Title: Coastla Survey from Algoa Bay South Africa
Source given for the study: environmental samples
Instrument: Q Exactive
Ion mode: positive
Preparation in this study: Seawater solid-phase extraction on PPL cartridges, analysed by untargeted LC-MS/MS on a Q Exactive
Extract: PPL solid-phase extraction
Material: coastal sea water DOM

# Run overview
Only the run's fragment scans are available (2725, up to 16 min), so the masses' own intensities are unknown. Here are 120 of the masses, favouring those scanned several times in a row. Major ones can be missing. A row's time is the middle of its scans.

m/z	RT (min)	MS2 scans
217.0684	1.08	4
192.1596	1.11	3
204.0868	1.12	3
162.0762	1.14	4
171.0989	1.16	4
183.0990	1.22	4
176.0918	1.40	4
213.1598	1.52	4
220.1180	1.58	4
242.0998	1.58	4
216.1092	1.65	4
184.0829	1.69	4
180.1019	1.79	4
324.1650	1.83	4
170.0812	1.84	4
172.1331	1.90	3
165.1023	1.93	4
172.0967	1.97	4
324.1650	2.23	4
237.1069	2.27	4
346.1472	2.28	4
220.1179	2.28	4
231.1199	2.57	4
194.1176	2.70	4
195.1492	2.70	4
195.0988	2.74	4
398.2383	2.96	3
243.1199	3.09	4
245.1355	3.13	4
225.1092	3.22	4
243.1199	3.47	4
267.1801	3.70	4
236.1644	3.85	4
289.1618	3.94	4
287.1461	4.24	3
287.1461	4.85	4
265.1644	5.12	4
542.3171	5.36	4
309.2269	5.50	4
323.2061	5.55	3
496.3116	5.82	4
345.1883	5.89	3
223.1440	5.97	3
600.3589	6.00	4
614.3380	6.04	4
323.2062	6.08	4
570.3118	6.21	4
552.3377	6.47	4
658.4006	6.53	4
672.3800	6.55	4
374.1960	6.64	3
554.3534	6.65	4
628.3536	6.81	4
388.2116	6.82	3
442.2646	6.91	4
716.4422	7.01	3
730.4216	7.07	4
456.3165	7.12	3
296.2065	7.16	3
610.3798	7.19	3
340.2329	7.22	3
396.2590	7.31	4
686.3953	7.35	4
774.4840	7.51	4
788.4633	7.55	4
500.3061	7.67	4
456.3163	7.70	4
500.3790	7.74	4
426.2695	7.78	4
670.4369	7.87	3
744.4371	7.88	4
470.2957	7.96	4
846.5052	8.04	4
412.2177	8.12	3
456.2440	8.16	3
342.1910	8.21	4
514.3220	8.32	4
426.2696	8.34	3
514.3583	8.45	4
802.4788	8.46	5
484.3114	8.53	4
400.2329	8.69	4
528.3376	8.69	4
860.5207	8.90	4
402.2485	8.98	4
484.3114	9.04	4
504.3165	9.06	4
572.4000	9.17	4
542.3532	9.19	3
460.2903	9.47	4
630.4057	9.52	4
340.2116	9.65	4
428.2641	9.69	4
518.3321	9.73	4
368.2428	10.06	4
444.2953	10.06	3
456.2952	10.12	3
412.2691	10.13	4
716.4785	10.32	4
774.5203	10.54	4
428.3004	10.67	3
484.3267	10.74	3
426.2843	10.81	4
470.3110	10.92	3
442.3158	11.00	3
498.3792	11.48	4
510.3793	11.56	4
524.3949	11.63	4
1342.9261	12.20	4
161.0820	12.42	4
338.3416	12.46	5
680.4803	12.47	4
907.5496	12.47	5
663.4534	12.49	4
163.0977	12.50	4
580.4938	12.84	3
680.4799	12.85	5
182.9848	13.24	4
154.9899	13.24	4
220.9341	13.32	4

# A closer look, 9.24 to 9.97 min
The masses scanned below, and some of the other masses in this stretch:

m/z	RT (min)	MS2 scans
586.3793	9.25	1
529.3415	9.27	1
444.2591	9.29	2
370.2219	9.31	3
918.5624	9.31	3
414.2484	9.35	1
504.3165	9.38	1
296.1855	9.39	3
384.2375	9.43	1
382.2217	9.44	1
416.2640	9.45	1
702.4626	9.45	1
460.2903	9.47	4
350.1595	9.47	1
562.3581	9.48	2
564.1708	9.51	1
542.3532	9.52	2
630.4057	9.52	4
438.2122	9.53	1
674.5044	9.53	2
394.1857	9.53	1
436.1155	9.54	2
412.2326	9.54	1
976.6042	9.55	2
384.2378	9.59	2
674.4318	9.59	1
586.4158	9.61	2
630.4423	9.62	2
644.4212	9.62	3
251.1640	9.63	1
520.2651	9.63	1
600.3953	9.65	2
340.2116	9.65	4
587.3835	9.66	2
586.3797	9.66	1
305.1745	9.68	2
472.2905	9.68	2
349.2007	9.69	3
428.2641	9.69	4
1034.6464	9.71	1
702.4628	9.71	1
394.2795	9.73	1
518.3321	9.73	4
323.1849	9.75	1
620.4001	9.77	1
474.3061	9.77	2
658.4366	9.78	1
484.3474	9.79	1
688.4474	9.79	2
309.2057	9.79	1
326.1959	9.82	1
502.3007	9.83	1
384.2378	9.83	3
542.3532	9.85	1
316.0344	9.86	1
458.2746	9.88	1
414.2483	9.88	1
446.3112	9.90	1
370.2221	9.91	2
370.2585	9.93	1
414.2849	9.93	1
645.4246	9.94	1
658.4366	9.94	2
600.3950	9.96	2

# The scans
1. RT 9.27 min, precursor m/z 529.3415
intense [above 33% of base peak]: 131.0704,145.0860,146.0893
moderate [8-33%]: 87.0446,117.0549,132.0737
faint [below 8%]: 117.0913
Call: Fragments with one fitting formula: 145.0860 C7H13O3+, 131.0704 C6H11O3+, 117.0913 C6H13O2+, 117.0549 C5H9O3+. No confident formula. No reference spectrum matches.

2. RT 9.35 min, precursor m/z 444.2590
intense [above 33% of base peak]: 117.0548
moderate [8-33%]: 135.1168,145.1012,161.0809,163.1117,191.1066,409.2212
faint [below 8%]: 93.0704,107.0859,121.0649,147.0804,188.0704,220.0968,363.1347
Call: C22H38NO8+; most likely C22H34O8 as [M+NH4]+. No structure assigned. Estimated probability 0.94.
Peak formulas, by exact mass: 409.2212 = C22H33O7+ (H2O + NH3 lost); 220.0968 = C12H14NO3+; 191.1066 = C12H15O2+; 188.0704 = C11H10NO2+; 163.1117 = C11H15O+; 161.0809 = C7H13O4+; 147.0804 = C10H11O+; 145.1012 = C11H13+; 135.1168 = C10H15+; 121.0649 = C8H9O+; 117.0548 = C5H9O3+; 107.0859 = C8H11+; 93.0704 = C7H9+

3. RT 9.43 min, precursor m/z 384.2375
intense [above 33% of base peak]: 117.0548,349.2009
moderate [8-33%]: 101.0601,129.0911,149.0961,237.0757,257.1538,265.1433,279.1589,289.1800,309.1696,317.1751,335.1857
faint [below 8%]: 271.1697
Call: C20H34NO6+; most likely C20H30O6 as [M+NH4]+. No structure assigned. A better scan would help confirm this. Estimated probability 0.88.
Peak formulas, by exact mass: 349.2009 = C20H29O5+ (H2O + NH3 lost); 335.1857 = C19H27O5+; 317.1751 = C19H25O4+; 309.1696 = C17H25O5+ (C3H9NO lost); 289.1800 = C18H25O3+; 279.1589 = C16H23O4+ (C4H11NO2 lost); 271.1697 = C18H23O2+; 265.1433 = C15H21O4+ (C5H13NO2 lost); 257.1538 = C17H21O2+; 149.0961 = C10H13O+; 129.0911 = C7H13O2+; 117.0548 = C5H9O3+; 101.0601 = C5H9O2+

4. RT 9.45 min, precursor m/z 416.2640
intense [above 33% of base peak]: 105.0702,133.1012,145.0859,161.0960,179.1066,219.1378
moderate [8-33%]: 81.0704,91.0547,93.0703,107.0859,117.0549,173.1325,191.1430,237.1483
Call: C21H38NO7+; most likely C21H34O7 as [M+NH4]+. No structure assigned. Estimated probability 0.99.
Peak formulas, by exact mass: 237.1483 = C14H21O3+ (C7H17NO4 lost); 219.1378 = C14H19O2+; 191.1430 = C13H19O+; 179.1066 = C11H15O2+; 173.1325 = C13H17+; 161.0960 = C11H13O+; 145.0859 = C7H13O3+; 133.1012 = C10H13+; 117.0549 = C5H9O3+; 107.0859 = C8H11+; 105.0702 = C8H9+; 93.0703 = C7H9+; 91.0547 = C7H7+; 81.0704 = C6H9+

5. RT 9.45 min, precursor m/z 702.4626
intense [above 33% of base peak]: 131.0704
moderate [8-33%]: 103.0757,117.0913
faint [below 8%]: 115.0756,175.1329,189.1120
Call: C33H68NO14+; most likely C33H64O14 as [M+NH4]+. No structure assigned. Estimated probability 0.90. Likely class: Carboxylic acids and derivatives.
Peak formulas, by exact mass: 189.1120 = C9H17O4+; 175.1329 = C9H19O3+; 131.0704 = C6H11O3+; 117.0913 = C6H13O2+; 103.0757 = C5H11O2+

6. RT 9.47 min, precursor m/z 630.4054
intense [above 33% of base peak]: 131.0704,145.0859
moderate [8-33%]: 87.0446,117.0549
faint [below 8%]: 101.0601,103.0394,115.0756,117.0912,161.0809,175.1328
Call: C29H60NO13+; most likely C29H56O13 as [M+NH4]+. No structure assigned. Estimated probability 0.92.
Peak formulas, by exact mass: 161.0809 = C7H13O4+; 145.0859 = C7H13O3+; 131.0704 = C6H11O3+; 117.0912 = C6H13O2+; 117.0549 = C5H9O3+; 115.0756 = C6H11O2+; 103.0394 = C4H7O3+; 87.0446 = C4H7O2+

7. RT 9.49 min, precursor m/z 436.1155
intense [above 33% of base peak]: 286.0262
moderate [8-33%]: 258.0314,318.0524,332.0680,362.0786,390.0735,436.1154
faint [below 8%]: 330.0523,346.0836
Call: C21H23ClNO7+; most likely C21H22ClNO7 as [M+H]+. No structure assigned. Estimated probability 0.98.
Peak formulas, by exact mass: 436.1154 = precursor; 390.0735 = C19H17ClNO6+ (C2H6O lost); 362.0786 = C18H17ClNO5+ (C3H6O2 lost); 346.0836 = C18H17ClNO4+ (C3H6O3 lost); 332.0680 = C17H15ClNO4+ (C4H8O3 lost); 330.0523 = C17H13ClNO4+ (C4H10O3 lost); 318.0524 = C16H13ClNO4+ (C5H10O3 lost); 286.0262 = C15H9ClNO3+ (C6H14O4 lost); 258.0314 = C14H9ClNO2+ (C7H14O5 lost)
Possible structures for C21H22ClNO7 [M+H]+ (probability): CCOC(=O)c1c(COCC(=O)OC)nc(C)c(C(=O)OC)c1-c1ccccc1Cl (in silico) (0.19); CCOC(=O)c1c(C)nc(COCC(=O)O)c(C(=O)OCC)c1-c1ccccc1Cl (in silico) (0.03); none of these (0.78)

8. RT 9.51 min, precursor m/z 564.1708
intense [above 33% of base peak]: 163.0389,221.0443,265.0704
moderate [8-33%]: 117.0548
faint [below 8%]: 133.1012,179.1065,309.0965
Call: C26H30NO13+; most likely C26H26O13 as [M+NH4]+. No structure assigned. Estimated probability 0.97. Likely class: Carboxylic acids and derivatives.
Peak formulas, by exact mass: 309.0965 = C15H17O7+; 265.0704 = C13H13O6+; 221.0443 = C11H9O5+; 163.0389 = C9H7O3+; 133.1012 = C10H13+; 117.0548 = C5H9O3+

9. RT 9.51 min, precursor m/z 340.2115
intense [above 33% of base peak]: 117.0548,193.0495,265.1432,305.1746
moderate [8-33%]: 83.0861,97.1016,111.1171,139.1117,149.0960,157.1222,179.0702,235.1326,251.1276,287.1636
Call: C18H30NO5+; most likely C18H26O5 as [M+NH4]+. No structure assigned. Estimated probability 0.95.
Peak formulas, by exact mass: 305.1746 = C18H25O4+ (H2O + NH3 lost); 287.1636 = C18H23O3+ (2 H2O + NH3 lost); 265.1432 = C15H21O4+ (C3H9NO lost); 251.1276 = C14H19O4+ (C4H11NO lost); 235.1326 = C14H19O3+ (C4H11NO2 lost); 179.0702 = C10H11O3+ (C8H19NO2 lost); 157.1222 = C9H17O2+ (C9H13NO3 lost); 149.0960 = C10H13O+ (C8H17NO4 lost); 139.1117 = C9H15O+; 117.0548 = C5H9O3+; 111.1171 = C8H15+; 97.1016 = C7H13+; 83.0861 = C6H11+

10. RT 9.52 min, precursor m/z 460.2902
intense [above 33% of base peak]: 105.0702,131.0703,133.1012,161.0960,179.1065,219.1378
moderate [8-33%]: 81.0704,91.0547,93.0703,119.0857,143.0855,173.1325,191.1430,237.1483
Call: C23H42NO8+; most likely C23H38O8 as [M+NH4]+. No structure assigned. Estimated probability 0.90.
Peak formulas, by exact mass: 237.1483 = C14H21O3+; 219.1378 = C14H19O2+; 191.1430 = C13H19O+; 179.1065 = C11H15O2+; 173.1325 = C13H17+; 161.0960 = C11H13O+; 143.0855 = C11H11+; 133.1012 = C10H13+; 131.0703 = C6H11O3+; 119.0857 = C9H11+; 105.0702 = C8H9+; 93.0703 = C7H9+; 91.0547 = C7H7+; 81.0704 = C6H9+

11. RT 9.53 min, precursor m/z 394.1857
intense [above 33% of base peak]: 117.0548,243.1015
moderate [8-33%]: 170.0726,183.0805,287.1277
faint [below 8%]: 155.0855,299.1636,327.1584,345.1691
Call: C20H28NO7+; most likely C20H24O7 as [M+NH4]+. No structure assigned. Estimated probability 0.99.
Peak formulas, by exact mass: 299.1636 = C19H23O3+ (CH5NO4 lost); 287.1277 = C17H19O4+ (C3H9NO3 lost); 243.1015 = C15H15O3+ (C5H13NO4 lost); 183.0805 = C13H11O+; 170.0726 = C12H10O+•; 155.0855 = C12H11+; 117.0548 = C5H9O3+

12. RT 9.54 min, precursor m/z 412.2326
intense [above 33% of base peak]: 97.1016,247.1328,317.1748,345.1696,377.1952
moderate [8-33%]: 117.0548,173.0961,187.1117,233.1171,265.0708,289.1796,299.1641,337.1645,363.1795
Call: C21H34NO7+; most likely C21H30O7 as [M+NH4]+. No structure assigned. Estimated probability 0.96.
Peak formulas, by exact mass: 377.1952 = C21H29O6+ (H2O + NH3 lost); 363.1795 = C20H27O6+; 345.1696 = C20H25O5+; 337.1645 = C18H25O6+ (C3H9NO lost); 317.1748 = C19H25O4+; 299.1641 = C19H23O3+; 289.1796 = C18H25O3+ (C3H9NO4 lost); 247.1328 = C15H19O3+ (C6H15NO4 lost); 233.1171 = C14H17O3+ (C7H17NO4 lost); 187.1117 = C13H15O+; 173.0961 = C12H13O+; 117.0548 = C5H9O3+; 97.1016 = C7H13+

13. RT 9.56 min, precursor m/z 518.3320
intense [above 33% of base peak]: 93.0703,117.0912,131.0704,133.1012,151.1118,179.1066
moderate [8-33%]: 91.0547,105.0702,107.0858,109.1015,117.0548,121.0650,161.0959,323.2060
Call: C26H48NO9+; most likely C26H44O9 as [M+NH4]+. No structure assigned. Estimated probability 0.95.
Peak formulas, by exact mass: 323.2060 = C15H31O7+ (C11H17NO2 lost); 179.1066 = C11H15O2+; 161.0959 = C11H13O+; 151.1118 = C10H15O+; 133.1012 = C10H13+; 131.0704 = C6H11O3+; 121.0650 = C8H9O+; 117.0912 = C6H13O2+; 117.0548 = C5H9O3+; 109.1015 = C8H13+; 107.0858 = C8H11+; 105.0702 = C8H9+; 93.0703 = C7H9+; 91.0547 = C7H7+

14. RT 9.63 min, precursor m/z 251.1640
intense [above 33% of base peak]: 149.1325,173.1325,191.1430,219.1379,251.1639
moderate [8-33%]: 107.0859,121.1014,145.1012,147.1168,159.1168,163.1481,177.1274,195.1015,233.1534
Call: C15H23O3+; most likely C15H22O3 as [M+H]+. No structure assigned. Estimated probability 0.96.
Peak formulas, by exact mass: 251.1639 = precursor; 233.1534 = C15H21O2+ (H2O lost); 219.1379 = C14H19O2+ (CH4O lost); 195.1015 = C11H15O3+ (C4H8 lost); 191.1430 = C13H19O+ (C2H4O2 lost); 177.1274 = C12H17O+ (C3H6O2 lost); 173.1325 = C13H17+ (C2H6O3 lost); 163.1481 = C12H19+ (C3H4O3 lost); 159.1168 = C12H15+ (C3H8O3 lost); 149.1325 = C11H17+ (C4H6O3 lost); 147.1168 = C11H15+ (C4H8O3 lost); 145.1012 = C11H13+ (C4H10O3 lost); 121.1014 = C9H13+ (C6H10O3 lost); 107.0859 = C8H11+ (C7H12O3 lost)

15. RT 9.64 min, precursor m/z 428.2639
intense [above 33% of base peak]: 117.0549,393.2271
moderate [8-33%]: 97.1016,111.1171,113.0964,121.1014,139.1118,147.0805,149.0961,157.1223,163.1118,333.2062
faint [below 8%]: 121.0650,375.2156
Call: C22H38NO7+; most likely C22H34O7 as [M+NH4]+. No structure assigned. Estimated probability 0.99.
Peak formulas, by exact mass: 393.2271 = C22H33O6+ (H2O + NH3 lost); 333.2062 = C20H29O4+; 163.1118 = C11H15O+; 157.1223 = C9H17O2+; 149.0961 = C10H13O+; 147.0805 = C10H11O+; 139.1118 = C9H15O+; 121.1014 = C9H13+; 121.0650 = C8H9O+; 117.0549 = C5H9O3+; 113.0964 = C7H13O+; 111.1171 = C8H15+; 97.1016 = C7H13+

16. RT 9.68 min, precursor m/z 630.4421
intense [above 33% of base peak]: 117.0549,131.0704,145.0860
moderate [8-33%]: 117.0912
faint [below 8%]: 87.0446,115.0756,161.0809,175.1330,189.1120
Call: C30H64NO12+; most likely C30H60O12 as [M+NH4]+. No structure assigned. Estimated probability 0.89.
Peak formulas, by exact mass: 161.0809 = C7H13O4+; 145.0860 = C7H13O3+; 131.0704 = C6H11O3+; 117.0912 = C6H13O2+; 117.0549 = C5H9O3+; 87.0446 = C4H7O2+

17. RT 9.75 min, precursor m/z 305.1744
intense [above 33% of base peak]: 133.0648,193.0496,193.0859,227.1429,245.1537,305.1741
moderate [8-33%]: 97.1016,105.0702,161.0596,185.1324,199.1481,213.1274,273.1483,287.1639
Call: Ion formula C18H25O4+; adduct and structure open. Estimated probability 0.99.
Peak formulas, by exact mass: 305.1741 = precursor; 287.1639 = C18H23O3+ (H2O lost); 273.1483 = C17H21O3+ (CH4O lost); 245.1537 = C16H21O2+ (C2H4O2 lost); 227.1429 = C16H19O+ (C2H6O3 lost); 213.1274 = C15H17O+ (C3H8O3 lost); 199.1481 = C15H19+ (C3H6O4 lost); 193.0859 = C11H13O3+ (C7H12O lost); 193.0496 = C10H9O4+ (C8H16 lost); 185.1324 = C14H17+ (C4H8O4 lost); 161.0596 = C10H9O2+ (C8H16O2 lost); 133.0648 = C9H9O+ (C9H16O3 lost); 105.0702 = C8H9+; 97.1016 = C7H13+

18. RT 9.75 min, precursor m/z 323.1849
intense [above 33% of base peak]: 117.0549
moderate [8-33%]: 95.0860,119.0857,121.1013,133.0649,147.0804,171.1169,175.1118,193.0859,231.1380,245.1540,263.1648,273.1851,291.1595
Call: Ion formula C18H27O5+; adduct and structure open. Estimated probability 0.97.
Peak formulas, by exact mass: 291.1595 = C17H23O4+ (CH4O lost); 263.1648 = C16H23O3+ (C2H4O2 lost); 245.1540 = C16H21O2+ (C2H6O3 lost); 231.1380 = C15H19O2+ (C3H8O3 lost); 193.0859 = C11H13O3+ (C7H14O2 lost); 175.1118 = C12H15O+ (C6H12O4 lost); 171.1169 = C13H15+ (C5H12O5 lost); 147.0804 = C10H11O+ (C8H16O4 lost); 133.0649 = C9H9O+ (C9H18O4 lost); 121.1013 = C9H13+; 119.0857 = C9H11+; 117.0549 = C5H9O3+; 95.0860 = C7H11+

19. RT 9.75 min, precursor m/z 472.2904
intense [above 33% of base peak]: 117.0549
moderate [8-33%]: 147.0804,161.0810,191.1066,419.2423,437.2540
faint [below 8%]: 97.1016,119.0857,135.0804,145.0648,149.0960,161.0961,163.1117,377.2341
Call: C24H42NO8+; most likely C24H38O8 as [M+NH4]+. No structure assigned. Estimated probability 0.98.
Peak formulas, by exact mass: 437.2540 = C24H37O7+ (H2O + NH3 lost); 419.2423 = C24H35O6+ (2 H2O + NH3 lost); 191.1066 = C12H15O2+; 163.1117 = C11H15O+; 161.0810 = C7H13O4+; 149.0960 = C10H13O+; 147.0804 = C10H11O+; 135.0804 = C9H11O+; 119.0857 = C9H11+; 117.0549 = C5H9O3+

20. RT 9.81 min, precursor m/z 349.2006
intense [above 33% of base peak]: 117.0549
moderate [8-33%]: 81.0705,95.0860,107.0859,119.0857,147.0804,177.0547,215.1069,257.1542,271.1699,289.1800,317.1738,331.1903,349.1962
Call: Ion formula C20H29O5+; adduct and structure open. Estimated probability 1.00.
Peak formulas, by exact mass: 331.1903 = C20H27O4+ (H2O lost); 289.1800 = C18H25O3+ (C2H4O2 lost); 271.1699 = C18H23O2+ (C2H6O3 lost); 257.1542 = C17H21O2+ (C3H8O3 lost); 215.1069 = C14H15O2+ (C6H14O3 lost); 177.0547 = C10H9O3+ (C10H20O2 lost); 147.0804 = C10H11O+; 119.0857 = C9H11+; 117.0549 = C5H9O3+; 107.0859 = C8H11+; 95.0860 = C7H11+; 81.0705 = C6H9+

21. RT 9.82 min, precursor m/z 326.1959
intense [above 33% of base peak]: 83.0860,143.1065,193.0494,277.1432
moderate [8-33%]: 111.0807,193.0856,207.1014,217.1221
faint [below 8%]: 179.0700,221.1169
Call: C17H28NO5+; most likely C17H24O5 as [M+NH4]+. No structure assigned. Estimated probability 0.96. Likely class: Benzene and substituted derivatives.
Peak formulas, by exact mass: 277.1432 = C16H21O4+; 217.1221 = C14H17O2+; 207.1014 = C12H15O3+ (C5H13NO2 lost); 193.0856 = C11H13O3+ (C6H15NO2 lost); 143.1065 = C8H15O2+ (C9H13NO3 lost); 111.0807 = C7H11O+; 83.0860 = C6H11+
Possible structures for C17H24O5 [M+NH4]+ (probability): COC(=O)CCCC(C)(C)c1ccc(OCC(=O)OC)cc1 (0.13); none of these (0.87)

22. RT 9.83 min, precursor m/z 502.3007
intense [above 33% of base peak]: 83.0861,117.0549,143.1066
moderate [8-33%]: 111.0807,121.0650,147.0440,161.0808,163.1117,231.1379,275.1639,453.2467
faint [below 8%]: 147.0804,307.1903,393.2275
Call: C25H44NO9+; most likely C25H40O9 as [M+NH4]+. No structure assigned. Estimated probability 0.94.
Peak formulas, by exact mass: 393.2275 = C22H33O6+; 307.1903 = C18H27O4+ (C7H17NO5 lost); 275.1639 = C17H23O3+; 231.1379 = C15H19O2+; 163.1117 = C11H15O+; 161.0808 = C7H13O4+; 147.0804 = C10H11O+; 147.0440 = C9H7O2+; 143.1066 = C8H15O2+; 121.0650 = C8H9O+; 117.0549 = C5H9O3+; 111.0807 = C7H11O+; 83.0861 = C6H11+

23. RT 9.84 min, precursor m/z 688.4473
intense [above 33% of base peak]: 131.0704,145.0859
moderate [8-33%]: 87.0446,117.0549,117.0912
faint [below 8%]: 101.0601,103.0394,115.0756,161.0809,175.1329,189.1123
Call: C32H66NO14+; most likely C32H62O14 as [M+NH4]+. No structure assigned. Estimated probability 0.97.
Peak formulas, by exact mass: 175.1329 = C9H19O3+; 161.0809 = C7H13O4+; 145.0859 = C7H13O3+; 131.0704 = C6H11O3+; 117.0912 = C6H13O2+; 117.0549 = C5H9O3+; 115.0756 = C6H11O2+; 101.0601 = C5H9O2+; 87.0446 = C4H7O2+

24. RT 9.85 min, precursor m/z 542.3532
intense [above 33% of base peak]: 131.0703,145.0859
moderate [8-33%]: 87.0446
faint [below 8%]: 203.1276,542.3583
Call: C25H52NO11+; most likely C25H48O11 as [M+NH4]+. No structure assigned. Estimated probability 0.94.
Peak formulas, by exact mass: 542.3583 = precursor; 145.0859 = C7H13O3+; 131.0703 = C6H11O3+; 87.0446 = C4H7O2+

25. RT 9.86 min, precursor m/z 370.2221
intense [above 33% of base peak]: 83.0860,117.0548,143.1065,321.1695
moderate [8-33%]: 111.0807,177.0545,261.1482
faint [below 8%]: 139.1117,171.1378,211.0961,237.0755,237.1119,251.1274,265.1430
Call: C19H32NO6+; most likely C19H28O6 as [M+NH4]+. No structure assigned. Estimated probability 0.99.
Peak formulas, by exact mass: 321.1695 = C18H25O5+; 261.1482 = C16H21O3+; 251.1274 = C14H19O4+ (C5H13NO2 lost); 237.1119 = C13H17O4+ (C6H15NO2 lost); 211.0961 = C11H15O4+ (C8H17NO2 lost); 177.0545 = C10H9O3+; 171.1378 = C10H19O2+ (C9H13NO4 lost); 143.1065 = C8H15O2+; 117.0548 = C5H9O3+; 111.0807 = C7H11O+; 83.0860 = C6H11+

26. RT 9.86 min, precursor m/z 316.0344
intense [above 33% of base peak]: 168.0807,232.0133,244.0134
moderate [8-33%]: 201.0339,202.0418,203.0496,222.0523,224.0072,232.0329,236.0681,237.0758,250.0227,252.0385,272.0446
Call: [M+H]+ of Efavirenz (C14H9ClF3NO2); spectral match. O=C1Nc2ccc(Cl)cc2C(C#CC2CC2)(C(F)(F)F)O1.
Peak formulas, by exact mass: 272.0446 = C13H10ClF3N+ (CO2 lost); 252.0385 = C13H9ClF2N+ (CHFO2 lost); 250.0227 = C13H7ClF2N+ (CH3FO2 lost); 244.0134 = C11H6ClF3N+ (C3H4O2 lost); 237.0758 = C13H10F3N+•; 236.0681 = C13H9F3N+ (CHClO2 lost); 232.0133 = C10H6ClF3N+ (C4H4O2 lost); 224.0072 = C11H5ClF2N+ (C3H5FO2 lost); 222.0523 = C12H7F3N+ (C2H3ClO2 lost); 202.0418 = C12H9ClN+ (C2HF3O2 lost); 168.0807 = C12H10N+ (C2ClF3O2 lost)

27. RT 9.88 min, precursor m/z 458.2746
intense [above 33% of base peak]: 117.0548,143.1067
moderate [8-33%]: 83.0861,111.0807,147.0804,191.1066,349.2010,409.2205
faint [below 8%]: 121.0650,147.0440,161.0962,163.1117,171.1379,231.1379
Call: C23H40NO8+; most likely C23H36O8 as [M+NH4]+. No structure assigned. Estimated probability 0.97.
Peak formulas, by exact mass: 349.2010 = C20H29O5+; 231.1379 = C15H19O2+; 191.1066 = C12H15O2+; 171.1379 = C10H19O2+; 163.1117 = C11H15O+; 161.0962 = C11H13O+; 147.0804 = C10H11O+; 147.0440 = C9H7O2+; 143.1067 = C8H15O2+; 121.0650 = C8H9O+; 117.0548 = C5H9O3+; 111.0807 = C7H11O+; 83.0861 = C6H11+

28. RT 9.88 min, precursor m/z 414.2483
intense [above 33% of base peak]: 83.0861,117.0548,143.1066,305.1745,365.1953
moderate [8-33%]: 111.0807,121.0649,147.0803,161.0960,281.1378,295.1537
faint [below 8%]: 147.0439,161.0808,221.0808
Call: C21H36NO7+; most likely C21H32O7 as [M+NH4]+. No structure assigned. Estimated probability 0.98.
Peak formulas, by exact mass: 365.1953 = C20H29O6+; 305.1745 = C18H25O4+; 295.1537 = C16H23O5+ (C5H13NO2 lost); 281.1378 = C15H21O5+ (C6H15NO2 lost); 221.0808 = C12H13O4+; 161.0960 = C11H13O+; 161.0808 = C7H13O4+; 147.0803 = C10H11O+; 147.0439 = C9H7O2+; 143.1066 = C8H15O2+; 121.0649 = C8H9O+; 117.0548 = C5H9O3+; 111.0807 = C7H11O+; 83.0861 = C6H11+

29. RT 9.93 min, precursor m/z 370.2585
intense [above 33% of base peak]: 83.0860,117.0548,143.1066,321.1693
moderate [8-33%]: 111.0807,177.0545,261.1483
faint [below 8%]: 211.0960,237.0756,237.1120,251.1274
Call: C20H36NO5+; most likely C20H32O5 as [M+NH4]+. No structure assigned. Estimated probability 0.94.
Peak formulas, by exact mass: 211.0960 = C11H15O4+ (C9H21NO lost); 177.0545 = C10H9O3+; 143.1066 = C8H15O2+; 117.0548 = C5H9O3+; 111.0807 = C7H11O+; 83.0860 = C6H11+

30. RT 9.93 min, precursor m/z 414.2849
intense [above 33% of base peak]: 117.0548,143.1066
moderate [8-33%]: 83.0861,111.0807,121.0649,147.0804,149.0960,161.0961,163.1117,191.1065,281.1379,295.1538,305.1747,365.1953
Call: C22H40NO6+; most likely C22H36O6 as [M+NH4]+. No structure assigned. Estimated probability 0.90.
Peak formulas, by exact mass: 191.1065 = C12H15O2+; 163.1117 = C11H15O+; 161.0961 = C11H13O+; 149.0960 = C10H13O+; 147.0804 = C10H11O+; 143.1066 = C8H15O2+; 121.0649 = C8H9O+; 117.0548 = C5H9O3+; 111.0807 = C7H11O+; 83.0861 = C6H11+

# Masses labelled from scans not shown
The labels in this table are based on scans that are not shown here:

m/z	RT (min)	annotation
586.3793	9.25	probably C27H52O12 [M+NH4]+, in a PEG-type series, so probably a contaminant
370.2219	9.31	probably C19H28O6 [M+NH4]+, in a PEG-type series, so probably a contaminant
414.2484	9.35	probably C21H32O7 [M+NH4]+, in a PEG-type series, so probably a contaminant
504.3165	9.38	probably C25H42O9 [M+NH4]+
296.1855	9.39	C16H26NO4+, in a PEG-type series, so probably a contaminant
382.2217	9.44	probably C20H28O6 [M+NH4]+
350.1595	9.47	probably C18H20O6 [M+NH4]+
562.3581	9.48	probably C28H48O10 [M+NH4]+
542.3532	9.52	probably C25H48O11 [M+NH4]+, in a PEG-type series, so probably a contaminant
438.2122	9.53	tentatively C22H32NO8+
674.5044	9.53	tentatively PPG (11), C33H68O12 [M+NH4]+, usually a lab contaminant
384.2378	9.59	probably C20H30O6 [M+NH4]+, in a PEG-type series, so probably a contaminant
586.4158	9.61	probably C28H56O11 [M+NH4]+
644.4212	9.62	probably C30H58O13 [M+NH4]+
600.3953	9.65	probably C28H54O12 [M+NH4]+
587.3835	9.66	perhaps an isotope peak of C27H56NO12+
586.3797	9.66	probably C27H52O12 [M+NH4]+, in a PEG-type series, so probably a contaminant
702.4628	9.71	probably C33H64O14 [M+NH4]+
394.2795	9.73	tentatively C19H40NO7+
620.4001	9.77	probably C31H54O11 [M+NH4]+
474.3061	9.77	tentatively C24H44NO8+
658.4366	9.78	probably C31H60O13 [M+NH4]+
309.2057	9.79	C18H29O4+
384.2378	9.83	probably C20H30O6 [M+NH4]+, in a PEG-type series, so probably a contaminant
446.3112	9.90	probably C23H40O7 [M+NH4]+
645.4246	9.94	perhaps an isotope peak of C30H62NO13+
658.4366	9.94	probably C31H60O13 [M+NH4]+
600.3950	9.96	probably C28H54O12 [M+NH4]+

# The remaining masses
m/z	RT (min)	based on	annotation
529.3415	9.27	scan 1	no label
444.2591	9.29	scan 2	probably C22H34O8 [M+NH4]+
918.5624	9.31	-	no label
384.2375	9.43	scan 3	probably C20H30O6 [M+NH4]+, in a PEG-type series, so probably a contaminant
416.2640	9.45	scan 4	probably C21H34O7 [M+NH4]+
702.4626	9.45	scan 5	probably C33H64O14 [M+NH4]+
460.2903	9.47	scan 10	probably C23H38O8 [M+NH4]+
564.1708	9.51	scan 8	probably C26H26O13 [M+NH4]+
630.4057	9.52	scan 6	probably C29H56O13 [M+NH4]+, in a PEG-type series, so probably a contaminant
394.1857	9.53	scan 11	probably C20H24O7 [M+NH4]+
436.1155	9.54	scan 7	probably C21H22ClNO7 [M+H]+
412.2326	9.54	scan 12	probably C21H30O7 [M+NH4]+
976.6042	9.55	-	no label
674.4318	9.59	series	likely an ethoxylated polymer, in a series with steps of C2H4O
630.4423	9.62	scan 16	probably C30H60O12 [M+NH4]+
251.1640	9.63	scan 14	probably C15H22O3 [M+H]+
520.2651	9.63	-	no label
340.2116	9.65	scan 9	probably C18H26O5 [M+NH4]+, in a PEG-type series, so probably a contaminant
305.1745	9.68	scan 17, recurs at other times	C18H25O4+ (perhaps background, or a peak's tail)
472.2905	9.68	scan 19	probably C24H38O8 [M+NH4]+, in a PEG-type series, so probably a contaminant
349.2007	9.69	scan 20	C20H29O5+
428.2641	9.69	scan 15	probably C22H34O7 [M+NH4]+, in a PEG-type series, so probably a contaminant
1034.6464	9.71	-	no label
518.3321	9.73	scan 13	probably C26H44O9 [M+NH4]+
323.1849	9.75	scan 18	C18H27O5+
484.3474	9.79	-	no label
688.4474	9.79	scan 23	probably C32H62O14 [M+NH4]+
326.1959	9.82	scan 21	probably C17H24O5 [M+NH4]+, in a PEG-type series, so probably a contaminant
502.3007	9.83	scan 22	probably C25H40O9 [M+NH4]+, in a PEG-type series, so probably a contaminant
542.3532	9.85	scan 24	probably C25H48O11 [M+NH4]+, in a PEG-type series, so probably a contaminant
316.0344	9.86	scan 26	putatively Efavirenz, C14H9ClF3NO2 [M+H]+
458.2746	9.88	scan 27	probably C23H36O8 [M+NH4]+, in a PEG-type series, so probably a contaminant
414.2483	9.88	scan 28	probably C21H32O7 [M+NH4]+, in a PEG-type series, so probably a contaminant
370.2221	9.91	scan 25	probably C19H28O6 [M+NH4]+, in a PEG-type series, so probably a contaminant
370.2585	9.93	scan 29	probably C20H32O5 [M+NH4]+
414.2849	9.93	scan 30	probably C22H36O6 [M+NH4]+